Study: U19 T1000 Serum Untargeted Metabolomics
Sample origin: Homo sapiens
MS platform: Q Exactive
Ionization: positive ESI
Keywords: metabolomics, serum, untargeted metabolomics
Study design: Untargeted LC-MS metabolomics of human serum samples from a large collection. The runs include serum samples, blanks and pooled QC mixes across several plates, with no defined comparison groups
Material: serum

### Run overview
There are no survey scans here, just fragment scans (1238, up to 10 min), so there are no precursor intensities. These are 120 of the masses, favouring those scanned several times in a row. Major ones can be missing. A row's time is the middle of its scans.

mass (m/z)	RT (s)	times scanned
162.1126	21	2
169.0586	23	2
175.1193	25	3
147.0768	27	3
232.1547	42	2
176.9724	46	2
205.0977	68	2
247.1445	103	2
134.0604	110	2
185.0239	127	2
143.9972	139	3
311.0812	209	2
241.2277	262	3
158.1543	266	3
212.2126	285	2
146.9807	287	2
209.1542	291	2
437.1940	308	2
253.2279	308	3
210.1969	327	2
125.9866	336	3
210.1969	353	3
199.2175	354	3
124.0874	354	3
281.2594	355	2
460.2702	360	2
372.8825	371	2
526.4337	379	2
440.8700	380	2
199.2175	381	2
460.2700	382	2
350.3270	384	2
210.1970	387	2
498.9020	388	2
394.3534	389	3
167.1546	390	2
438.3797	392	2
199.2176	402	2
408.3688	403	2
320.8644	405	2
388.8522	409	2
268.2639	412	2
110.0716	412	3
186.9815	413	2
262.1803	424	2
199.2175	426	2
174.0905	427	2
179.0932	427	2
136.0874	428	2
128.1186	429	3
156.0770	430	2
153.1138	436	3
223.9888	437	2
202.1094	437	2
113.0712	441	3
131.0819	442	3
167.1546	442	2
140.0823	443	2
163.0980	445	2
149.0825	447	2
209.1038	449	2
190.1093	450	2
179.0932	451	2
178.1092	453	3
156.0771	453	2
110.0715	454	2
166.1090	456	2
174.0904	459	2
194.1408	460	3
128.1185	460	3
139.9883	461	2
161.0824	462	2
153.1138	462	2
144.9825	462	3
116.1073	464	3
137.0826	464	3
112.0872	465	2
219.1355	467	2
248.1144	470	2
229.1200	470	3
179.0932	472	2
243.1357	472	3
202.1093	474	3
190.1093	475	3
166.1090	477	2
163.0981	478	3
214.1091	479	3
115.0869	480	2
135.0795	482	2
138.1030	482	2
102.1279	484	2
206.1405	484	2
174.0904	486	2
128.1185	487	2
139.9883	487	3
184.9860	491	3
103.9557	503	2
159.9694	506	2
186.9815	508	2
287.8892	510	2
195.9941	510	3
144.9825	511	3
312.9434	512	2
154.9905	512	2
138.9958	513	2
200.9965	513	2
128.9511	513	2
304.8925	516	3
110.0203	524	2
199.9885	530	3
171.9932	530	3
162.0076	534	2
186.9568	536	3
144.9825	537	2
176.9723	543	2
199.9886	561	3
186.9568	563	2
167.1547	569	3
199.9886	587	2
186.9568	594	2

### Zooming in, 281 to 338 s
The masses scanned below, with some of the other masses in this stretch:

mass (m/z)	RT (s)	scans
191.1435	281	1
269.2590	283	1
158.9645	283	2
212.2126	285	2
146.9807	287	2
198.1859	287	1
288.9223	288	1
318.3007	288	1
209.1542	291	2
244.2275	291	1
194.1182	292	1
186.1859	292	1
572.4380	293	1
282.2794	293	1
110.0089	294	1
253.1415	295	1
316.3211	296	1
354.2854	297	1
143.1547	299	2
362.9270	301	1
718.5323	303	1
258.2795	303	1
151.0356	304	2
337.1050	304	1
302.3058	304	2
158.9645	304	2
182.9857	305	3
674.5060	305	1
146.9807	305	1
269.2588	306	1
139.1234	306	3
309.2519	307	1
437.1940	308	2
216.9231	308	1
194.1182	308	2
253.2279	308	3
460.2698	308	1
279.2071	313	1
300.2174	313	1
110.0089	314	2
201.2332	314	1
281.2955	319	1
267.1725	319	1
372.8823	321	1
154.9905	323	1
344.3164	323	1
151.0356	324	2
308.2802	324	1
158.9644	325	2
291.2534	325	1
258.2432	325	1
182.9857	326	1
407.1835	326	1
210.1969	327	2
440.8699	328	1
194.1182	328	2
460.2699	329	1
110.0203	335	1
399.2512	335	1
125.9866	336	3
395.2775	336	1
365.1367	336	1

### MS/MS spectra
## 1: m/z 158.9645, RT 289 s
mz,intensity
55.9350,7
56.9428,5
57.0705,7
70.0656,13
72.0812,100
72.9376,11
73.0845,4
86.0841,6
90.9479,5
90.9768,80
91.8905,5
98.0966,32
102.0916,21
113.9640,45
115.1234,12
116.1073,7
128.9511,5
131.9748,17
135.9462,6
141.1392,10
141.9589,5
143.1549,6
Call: Reads as salt cluster ion. This scan alone may not settle the call.

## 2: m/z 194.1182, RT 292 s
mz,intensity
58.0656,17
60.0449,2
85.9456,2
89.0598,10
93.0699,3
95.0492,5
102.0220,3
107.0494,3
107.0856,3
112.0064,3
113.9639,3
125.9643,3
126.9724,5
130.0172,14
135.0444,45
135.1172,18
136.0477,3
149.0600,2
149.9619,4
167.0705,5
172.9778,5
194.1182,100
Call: Ion formula probably C11H16NO2+.
Peaks:
- 194.1182 = C11H16NO2+ (precursor)
- 149.0600 = C9H9O2+ (loss of C2H7N)
- 135.1172 = C10H15+ (loss of CHNO2)
- 135.0444 = C8H7O2+ (loss of C3H9N)
- 107.0856 = C8H11+ (loss of C3H5NO2)
- 107.0494 = C7H7O+ (loss of C4H9NO)
- 95.0492 = C6H7O+ (loss of C5H9NO)
- 93.0699 = C7H9+ (loss of C4H7NO2)
- 60.0449 = C2H6NO+ (loss of C9H10O)
- 58.0656 = C3H8N+ (loss of C8H8O2)

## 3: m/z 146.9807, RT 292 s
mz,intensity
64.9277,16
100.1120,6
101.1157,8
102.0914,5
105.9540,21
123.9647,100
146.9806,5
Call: Reads as inorganic or metal-containing ion.

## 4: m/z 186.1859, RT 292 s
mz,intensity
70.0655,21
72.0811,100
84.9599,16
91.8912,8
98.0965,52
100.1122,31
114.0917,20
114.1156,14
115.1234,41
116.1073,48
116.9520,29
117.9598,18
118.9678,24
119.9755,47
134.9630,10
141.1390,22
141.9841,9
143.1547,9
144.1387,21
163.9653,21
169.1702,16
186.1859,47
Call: Likely formula C11H23NO ([M+H]+, ion C11H24NO+).
Possible structures for C11H23NO [M+H]+ (probability):
- CCC(C)CNC(=O)C(C)C(C)C (in silico): 7%
- 2,3-dimethyl-N-(3-methylbutyl)butanamide, CC(C)CCNC(=O)C(C)C(C)C: 4%
- not listed: 89%
Peaks:
- 186.1859 = C11H24NO+ (precursor)
- 144.1387 = C8H18NO+ (loss of C3H6)
- 116.1073 = C6H14NO+ (loss of C5H10)
- 114.0917 = C6H12NO+ (loss of C5H12)
- 100.1122 = C6H14N+ (loss of C5H10O)
- 98.0965 = C6H12N+ (loss of C5H12O)
- 72.0811 = C4H10N+ (loss of C7H14O)
- 70.0655 = C4H8N+ (loss of C7H16O)

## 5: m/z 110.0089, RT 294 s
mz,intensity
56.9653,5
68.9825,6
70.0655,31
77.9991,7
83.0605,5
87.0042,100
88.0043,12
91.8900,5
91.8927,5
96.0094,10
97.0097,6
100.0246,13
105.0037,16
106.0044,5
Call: Probably not a sample metabolite as such: magnesium adduct ion, MgC3H4NO2+.

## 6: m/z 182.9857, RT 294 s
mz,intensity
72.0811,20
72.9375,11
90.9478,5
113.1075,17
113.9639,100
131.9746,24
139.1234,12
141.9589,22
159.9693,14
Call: Reads as inorganic or metal-containing ion.

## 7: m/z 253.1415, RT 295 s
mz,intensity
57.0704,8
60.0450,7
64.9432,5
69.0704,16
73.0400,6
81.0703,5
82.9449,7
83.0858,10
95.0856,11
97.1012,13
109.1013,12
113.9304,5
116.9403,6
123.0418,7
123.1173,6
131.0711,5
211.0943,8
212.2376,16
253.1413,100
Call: Likely formula C12H22O4 ([M+Na]+, ion C12H22NaO4+). This scan alone may not settle the call.
Peaks:
- 253.1413 = C12H22NaO4+ (precursor)
- 211.0943 = C9H16NaO4+ (loss of C3H6)
- 131.0711 = C6H11O3+ (loss of C6H11NaO)
- 123.1173 = C9H15+ (loss of C3H7NaO4)
- 123.0418 = C5H8NaO2+ (loss of C7H14O2)
- 109.1013 = C8H13+ (loss of C4H9NaO4)
- 97.1012 = C7H13+ (loss of C5H9NaO4)
- 95.0856 = C7H11+ (loss of C5H11NaO4)
- 83.0858 = C6H11+ (loss of C6H11NaO4)
- 81.0703 = C6H9+ (loss of C6H13NaO4)
- 69.0704 = C5H9+ (loss of C7H13NaO4)
- 57.0704 = C4H9+ (loss of C8H13NaO4)

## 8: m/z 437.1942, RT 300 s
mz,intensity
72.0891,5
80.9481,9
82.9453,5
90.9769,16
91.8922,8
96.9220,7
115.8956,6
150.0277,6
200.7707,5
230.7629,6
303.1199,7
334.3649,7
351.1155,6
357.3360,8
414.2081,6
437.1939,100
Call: Ion formula probably C24H30NaO6+. This scan alone may not settle the call.

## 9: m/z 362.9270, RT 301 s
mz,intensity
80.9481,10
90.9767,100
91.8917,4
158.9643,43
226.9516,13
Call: Reads as salt cluster ion.

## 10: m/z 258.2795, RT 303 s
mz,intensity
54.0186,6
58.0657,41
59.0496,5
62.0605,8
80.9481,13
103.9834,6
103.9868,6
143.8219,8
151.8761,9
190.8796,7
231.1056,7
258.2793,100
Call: Ion formula probably C16H36NO+.

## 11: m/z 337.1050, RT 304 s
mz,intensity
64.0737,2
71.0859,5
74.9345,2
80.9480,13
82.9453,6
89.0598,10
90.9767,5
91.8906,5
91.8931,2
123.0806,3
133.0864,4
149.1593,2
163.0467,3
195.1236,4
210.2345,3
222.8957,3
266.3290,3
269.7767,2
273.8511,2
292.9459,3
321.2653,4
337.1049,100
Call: Ion formula probably C18H18NaO5+. This ion alone may not settle the call.

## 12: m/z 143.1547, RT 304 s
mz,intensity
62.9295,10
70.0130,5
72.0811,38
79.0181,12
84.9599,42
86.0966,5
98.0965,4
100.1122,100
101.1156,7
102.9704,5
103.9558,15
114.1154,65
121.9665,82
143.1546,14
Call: Likely formula C8H18N2 ([M+H]+, ion C8H19N2+).
Peaks:
- 143.1546 = C8H19N2+ (precursor)
- 100.1122 = C6H14N+ (loss of C2H5N)
- 98.0965 = C6H12N+ (loss of C2H7N)
- 86.0966 = C5H12N+ (loss of C3H7N)
- 72.0811 = C4H10N+ (loss of C4H9N)

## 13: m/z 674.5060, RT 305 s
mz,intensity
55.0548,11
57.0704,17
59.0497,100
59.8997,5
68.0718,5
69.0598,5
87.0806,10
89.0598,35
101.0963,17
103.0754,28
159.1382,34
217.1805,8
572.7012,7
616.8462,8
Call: Likely formula C33H68O12 ([M+NH4]+, ion C33H72NO12+). Class: Organooxygen compounds.
Peaks:
- 217.1805 = C12H25O3+
- 159.1382 = C9H19O2+
- 103.0754 = C5H11O2+
- 101.0963 = C6H13O+
- 89.0598 = C4H9O2+
- 87.0806 = C5H11O+
- 59.0497 = C3H7O+
- 57.0704 = C4H9+
- 55.0548 = C4H7+

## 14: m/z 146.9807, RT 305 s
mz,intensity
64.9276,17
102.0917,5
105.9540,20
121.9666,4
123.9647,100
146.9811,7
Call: Reads as inorganic or metal-containing ion.

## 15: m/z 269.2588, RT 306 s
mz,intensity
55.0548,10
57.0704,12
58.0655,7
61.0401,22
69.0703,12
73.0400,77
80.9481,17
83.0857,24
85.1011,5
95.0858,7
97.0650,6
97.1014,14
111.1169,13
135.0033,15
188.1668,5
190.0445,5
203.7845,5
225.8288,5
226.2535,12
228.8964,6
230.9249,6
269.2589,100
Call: Likely formula C16H32N2O ([M+H]+, ion C16H33N2O+).
Peaks:
- 269.2589 = C16H33N2O+ (precursor)
- 226.2535 = C15H32N+ (loss of HNCO)
- 111.1169 = C8H15+ (loss of C8H18N2O)
- 97.1014 = C7H13+ (loss of C9H20N2O)
- 97.0650 = C6H9O+ (loss of C10H24N2)
- 95.0858 = C7H11+ (loss of C9H22N2O)
- 85.1011 = C6H13+ (loss of C10H20N2O)
- 83.0857 = C6H11+ (loss of C10H22N2O)
- 73.0400 = C2H5N2O+ (loss of C14H28)
- 69.0703 = C5H9+
- 58.0655 = C3H8N+
- 57.0704 = C4H9+
- 55.0548 = C4H7+

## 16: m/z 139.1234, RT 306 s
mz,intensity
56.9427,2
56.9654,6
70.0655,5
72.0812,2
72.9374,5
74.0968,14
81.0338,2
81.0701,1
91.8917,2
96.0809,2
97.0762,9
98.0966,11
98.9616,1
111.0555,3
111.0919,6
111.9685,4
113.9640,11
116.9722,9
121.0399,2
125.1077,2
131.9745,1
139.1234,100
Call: Ion formula probably C8H15N2+. This scan alone may not settle the call.
Peaks:
- 139.1234 = C8H15N2+ (precursor)
- 125.1077 = C7H13N2+ (loss of CH2)
- 111.0919 = C6H11N2+ (loss of C2H4)
- 98.0966 = C6H12N+ (loss of C2H3N)
- 97.0762 = C5H9N2+ (loss of C3H6)
- 96.0809 = C6H10N+ (loss of C2H5N)
- 81.0701 = C6H9+ (loss of C2H6N2)
- 74.0968 = C4H12N+ (loss of C4H3N)
- 72.0812 = C4H10N+ (loss of C4H5N)
- 70.0655 = C4H8N+ (loss of C4H7N)

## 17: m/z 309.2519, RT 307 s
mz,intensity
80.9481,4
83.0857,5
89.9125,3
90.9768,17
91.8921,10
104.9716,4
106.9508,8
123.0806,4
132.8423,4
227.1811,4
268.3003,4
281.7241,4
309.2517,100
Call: Ion formula probably C16H34N2NaO2+. This ion alone may not settle the call.

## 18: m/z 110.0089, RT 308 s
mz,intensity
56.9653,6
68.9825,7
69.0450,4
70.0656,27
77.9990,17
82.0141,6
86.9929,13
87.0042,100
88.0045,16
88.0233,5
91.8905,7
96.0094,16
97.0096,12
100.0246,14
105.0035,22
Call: Probably not a sample metabolite as such: magnesium adduct ion, MgC3H4NO2+.

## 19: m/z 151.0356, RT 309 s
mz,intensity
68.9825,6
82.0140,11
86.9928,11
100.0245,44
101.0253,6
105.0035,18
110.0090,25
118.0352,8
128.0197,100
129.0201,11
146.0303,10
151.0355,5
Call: Probably not a sample metabolite as such: magnesium adduct ion, MgC5H7N2O2+.

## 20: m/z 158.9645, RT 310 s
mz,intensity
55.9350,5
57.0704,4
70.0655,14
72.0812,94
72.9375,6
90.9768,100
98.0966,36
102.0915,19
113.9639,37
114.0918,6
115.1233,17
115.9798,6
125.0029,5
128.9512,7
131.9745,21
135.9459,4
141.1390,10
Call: Reads as salt cluster ion. This scan alone may not settle the call.

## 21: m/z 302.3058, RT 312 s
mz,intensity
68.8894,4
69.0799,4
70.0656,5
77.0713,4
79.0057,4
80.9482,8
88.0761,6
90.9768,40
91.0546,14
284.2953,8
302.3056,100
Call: Ion formula probably C18H40NO2+. This scan alone may not settle the call.

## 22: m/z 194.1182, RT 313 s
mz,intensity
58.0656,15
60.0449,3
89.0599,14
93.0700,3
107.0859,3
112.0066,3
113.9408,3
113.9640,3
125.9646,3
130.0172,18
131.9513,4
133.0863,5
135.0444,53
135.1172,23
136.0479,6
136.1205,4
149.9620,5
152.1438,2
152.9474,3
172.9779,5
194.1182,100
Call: Ion formula probably C11H16NO2+.
Peaks:
- 194.1182 = C11H16NO2+ (precursor)
- 135.1172 = C10H15+ (loss of CHNO2)
- 135.0444 = C8H7O2+ (loss of C3H9N)
- 107.0859 = C8H11+ (loss of C3H5NO2)
- 93.0700 = C7H9+ (loss of C4H7NO2)
- 60.0449 = C2H6NO+ (loss of C9H10O)
- 58.0656 = C3H8N+ (loss of C8H8O2)

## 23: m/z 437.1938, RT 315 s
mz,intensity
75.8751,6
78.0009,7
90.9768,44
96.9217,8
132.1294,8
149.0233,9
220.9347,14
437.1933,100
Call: Ion formula probably C24H30NaO6+. This scan alone may not settle the call.

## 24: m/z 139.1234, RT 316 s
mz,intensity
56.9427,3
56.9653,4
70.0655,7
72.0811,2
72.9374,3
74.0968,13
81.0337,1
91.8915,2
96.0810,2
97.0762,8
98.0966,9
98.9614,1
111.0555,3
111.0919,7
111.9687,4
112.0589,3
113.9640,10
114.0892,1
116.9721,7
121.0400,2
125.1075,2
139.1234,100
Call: Ion formula probably C8H15N2+. This scan alone may not settle the call.
Peaks:
- 139.1234 = C8H15N2+ (precursor)
- 125.1075 = C7H13N2+ (loss of CH2)
- 111.0919 = C6H11N2+ (loss of C2H4)
- 98.0966 = C6H12N+ (loss of C2H3N)
- 97.0762 = C5H9N2+ (loss of C3H6)
- 96.0810 = C6H10N+ (loss of C2H5N)
- 74.0968 = C4H12N+ (loss of C4H3N)
- 72.0811 = C4H10N+ (loss of C4H5N)
- 70.0655 = C4H8N+ (loss of C4H7N)

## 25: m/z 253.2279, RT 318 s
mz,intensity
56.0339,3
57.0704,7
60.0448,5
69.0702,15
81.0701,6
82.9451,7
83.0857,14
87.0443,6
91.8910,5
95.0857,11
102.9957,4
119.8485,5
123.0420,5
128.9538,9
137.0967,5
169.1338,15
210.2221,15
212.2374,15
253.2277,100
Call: Ion formula probably C15H29N2O+.
Peaks:
- 253.2277 = C15H29N2O+ (precursor)
- 210.2221 = C14H28N+ (loss of HNCO)
- 169.1338 = C9H17N2O+ (loss of C6H12)
- 137.0967 = C9H13O+ (loss of C6H16N2)
- 95.0857 = C7H11+ (loss of C8H18N2O)
- 83.0857 = C6H11+ (loss of C9H18N2O)
- 81.0701 = C6H9+ (loss of C9H20N2O)
- 69.0702 = C5H9+ (loss of C10H20N2O)
- 60.0448 = C2H6NO+ (loss of C13H23N)
- 57.0704 = C4H9+ (loss of C11H20N2O)

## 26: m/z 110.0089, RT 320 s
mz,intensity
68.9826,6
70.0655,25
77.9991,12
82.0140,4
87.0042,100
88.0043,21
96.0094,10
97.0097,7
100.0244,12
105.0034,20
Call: Probably not a sample metabolite as such: magnesium adduct ion, MgC3H4NO2+.

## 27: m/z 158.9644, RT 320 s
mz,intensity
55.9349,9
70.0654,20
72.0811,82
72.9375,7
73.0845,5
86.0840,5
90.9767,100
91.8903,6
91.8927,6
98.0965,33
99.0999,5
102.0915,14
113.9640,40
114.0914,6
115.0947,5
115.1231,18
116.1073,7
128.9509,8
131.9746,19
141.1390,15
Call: Reads as salt cluster ion. This scan alone may not settle the call.

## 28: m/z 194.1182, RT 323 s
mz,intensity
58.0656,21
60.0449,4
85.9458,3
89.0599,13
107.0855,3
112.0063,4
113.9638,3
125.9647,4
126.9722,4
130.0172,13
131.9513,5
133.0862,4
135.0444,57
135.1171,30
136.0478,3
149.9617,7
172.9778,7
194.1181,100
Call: Ion formula probably C11H16NO2+.
Peaks:
- 194.1181 = C11H16NO2+ (precursor)
- 135.1171 = C10H15+ (loss of CHNO2)
- 135.0444 = C8H7O2+ (loss of C3H9N)
- 107.0855 = C8H11+ (loss of C3H5NO2)
- 60.0449 = C2H6NO+ (loss of C9H10O)
- 58.0656 = C3H8N+ (loss of C8H8O2)

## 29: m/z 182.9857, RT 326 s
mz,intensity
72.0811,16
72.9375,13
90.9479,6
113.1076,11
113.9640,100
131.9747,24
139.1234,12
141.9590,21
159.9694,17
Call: Reads as inorganic or metal-containing ion.

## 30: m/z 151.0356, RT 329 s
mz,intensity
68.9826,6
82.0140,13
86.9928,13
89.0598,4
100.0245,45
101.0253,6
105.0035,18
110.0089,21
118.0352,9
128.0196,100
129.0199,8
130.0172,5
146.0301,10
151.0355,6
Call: Probably not a sample metabolite as such: magnesium adduct ion, MgC5H7N2O2+.

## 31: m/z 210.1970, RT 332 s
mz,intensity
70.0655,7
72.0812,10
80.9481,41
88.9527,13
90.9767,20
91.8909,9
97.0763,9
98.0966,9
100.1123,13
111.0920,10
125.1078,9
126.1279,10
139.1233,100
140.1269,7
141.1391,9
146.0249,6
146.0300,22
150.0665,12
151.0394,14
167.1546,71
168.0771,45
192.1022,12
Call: Ion formula probably C12H24N3+.
Peaks:
- 167.1546 = C10H19N2+ (loss of C2H5N)
- 141.1391 = C8H17N2+ (loss of C4H7N)
- 139.1233 = C8H15N2+ (loss of C4H9N)
- 126.1279 = C8H16N+ (loss of C4H8N2)
- 125.1078 = C7H13N2+ (loss of C5H11N)
- 111.0920 = C6H11N2+ (loss of C6H13N)
- 100.1123 = C6H14N+ (loss of C6H10N2)
- 98.0966 = C6H12N+ (loss of C6H12N2)
- 97.0763 = C5H9N2+ (loss of C7H15N)
- 72.0812 = C4H10N+ (loss of C8H14N2)
- 70.0655 = C4H8N+ (loss of C8H16N2)

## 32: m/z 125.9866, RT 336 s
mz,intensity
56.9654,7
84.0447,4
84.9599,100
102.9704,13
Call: Probably not a sample metabolite as such: calcium adduct ion, CaC3H4NO2+.

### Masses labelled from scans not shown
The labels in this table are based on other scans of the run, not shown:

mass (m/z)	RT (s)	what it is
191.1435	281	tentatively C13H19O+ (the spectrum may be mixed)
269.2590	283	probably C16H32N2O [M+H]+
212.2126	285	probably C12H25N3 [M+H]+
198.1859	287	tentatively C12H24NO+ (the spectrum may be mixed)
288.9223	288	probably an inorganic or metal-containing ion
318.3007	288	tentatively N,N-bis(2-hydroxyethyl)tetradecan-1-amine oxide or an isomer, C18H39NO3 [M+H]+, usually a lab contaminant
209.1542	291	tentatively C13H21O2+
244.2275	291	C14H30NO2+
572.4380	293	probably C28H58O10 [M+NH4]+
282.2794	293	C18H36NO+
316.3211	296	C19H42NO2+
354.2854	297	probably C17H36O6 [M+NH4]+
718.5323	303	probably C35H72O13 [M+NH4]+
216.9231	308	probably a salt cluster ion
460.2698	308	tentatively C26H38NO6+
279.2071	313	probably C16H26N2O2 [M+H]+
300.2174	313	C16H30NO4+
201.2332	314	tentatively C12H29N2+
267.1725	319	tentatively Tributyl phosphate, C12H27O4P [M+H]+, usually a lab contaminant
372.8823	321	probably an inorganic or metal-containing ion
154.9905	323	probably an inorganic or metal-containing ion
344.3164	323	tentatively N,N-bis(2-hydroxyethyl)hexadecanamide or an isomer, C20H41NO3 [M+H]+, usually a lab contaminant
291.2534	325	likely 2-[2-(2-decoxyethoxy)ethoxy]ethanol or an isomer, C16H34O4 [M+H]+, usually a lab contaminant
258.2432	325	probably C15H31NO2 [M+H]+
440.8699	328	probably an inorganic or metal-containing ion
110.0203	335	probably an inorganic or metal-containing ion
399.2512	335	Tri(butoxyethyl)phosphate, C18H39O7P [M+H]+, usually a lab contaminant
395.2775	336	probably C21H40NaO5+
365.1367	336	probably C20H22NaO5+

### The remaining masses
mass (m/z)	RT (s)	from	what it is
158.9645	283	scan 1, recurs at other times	probably a salt cluster ion (perhaps background, or a peak's tail)
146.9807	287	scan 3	probably an inorganic or metal-containing ion
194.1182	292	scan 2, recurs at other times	tentatively C11H16NO2+ (perhaps background, or a peak's tail)
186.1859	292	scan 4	probably C11H23NO [M+H]+
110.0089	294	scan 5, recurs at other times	probably a magnesium adduct ion (perhaps background, or a peak's tail)
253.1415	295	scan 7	probably C12H22O4 [M+Na]+
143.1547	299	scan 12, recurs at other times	probably C8H18N2 [M+H]+ (perhaps background, or a peak's tail)
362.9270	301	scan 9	probably a salt cluster ion
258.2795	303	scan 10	tentatively C16H36NO+
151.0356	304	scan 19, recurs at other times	probably a magnesium adduct ion (perhaps background, or a peak's tail)
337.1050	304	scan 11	tentatively C18H18NaO5+
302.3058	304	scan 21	tentatively C18H40NO2+
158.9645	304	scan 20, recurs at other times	probably a salt cluster ion (perhaps background, or a peak's tail)
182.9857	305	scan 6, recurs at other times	probably an inorganic or metal-containing ion (perhaps background, or a peak's tail)
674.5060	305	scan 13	probably C33H68O12 [M+NH4]+
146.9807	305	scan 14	probably an inorganic or metal-containing ion
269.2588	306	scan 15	probably C16H32N2O [M+H]+
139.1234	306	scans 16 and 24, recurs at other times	tentatively C8H15N2+ (perhaps background, or a peak's tail)
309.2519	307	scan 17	tentatively C16H34N2NaO2+
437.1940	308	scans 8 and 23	tentatively C24H30NaO6+
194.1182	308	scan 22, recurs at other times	tentatively C11H16NO2+ (perhaps background, or a peak's tail)
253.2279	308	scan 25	tentatively C15H29N2O+
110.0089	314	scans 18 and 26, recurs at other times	probably a magnesium adduct ion (perhaps background, or a peak's tail)
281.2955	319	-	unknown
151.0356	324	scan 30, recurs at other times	probably a magnesium adduct ion (perhaps background, or a peak's tail)
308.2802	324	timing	probably [M+NH4]+ of the molecule that gives 291.2534 (likely 2-[2-(2-decoxyethoxy)ethoxy]ethanol or an isomer), usually a lab contaminant
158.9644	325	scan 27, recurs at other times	probably a salt cluster ion (perhaps background, or a peak's tail)
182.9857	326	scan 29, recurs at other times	probably an inorganic or metal-containing ion (perhaps background, or a peak's tail)
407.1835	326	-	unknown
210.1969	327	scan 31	tentatively C12H24N3+
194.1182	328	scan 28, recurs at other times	tentatively C11H16NO2+ (perhaps background, or a peak's tail)
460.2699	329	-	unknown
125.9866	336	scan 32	probably a calcium adduct ion

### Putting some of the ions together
- At 325 s, 2 masses probably come from one molecule, likely 2-[2-(2-decoxyethoxy)ethoxy]ethanol or an isomer (C16H34O4), usually a lab contaminant: 291.2534 [M+H]+ and 308.2802 [M+NH4]+.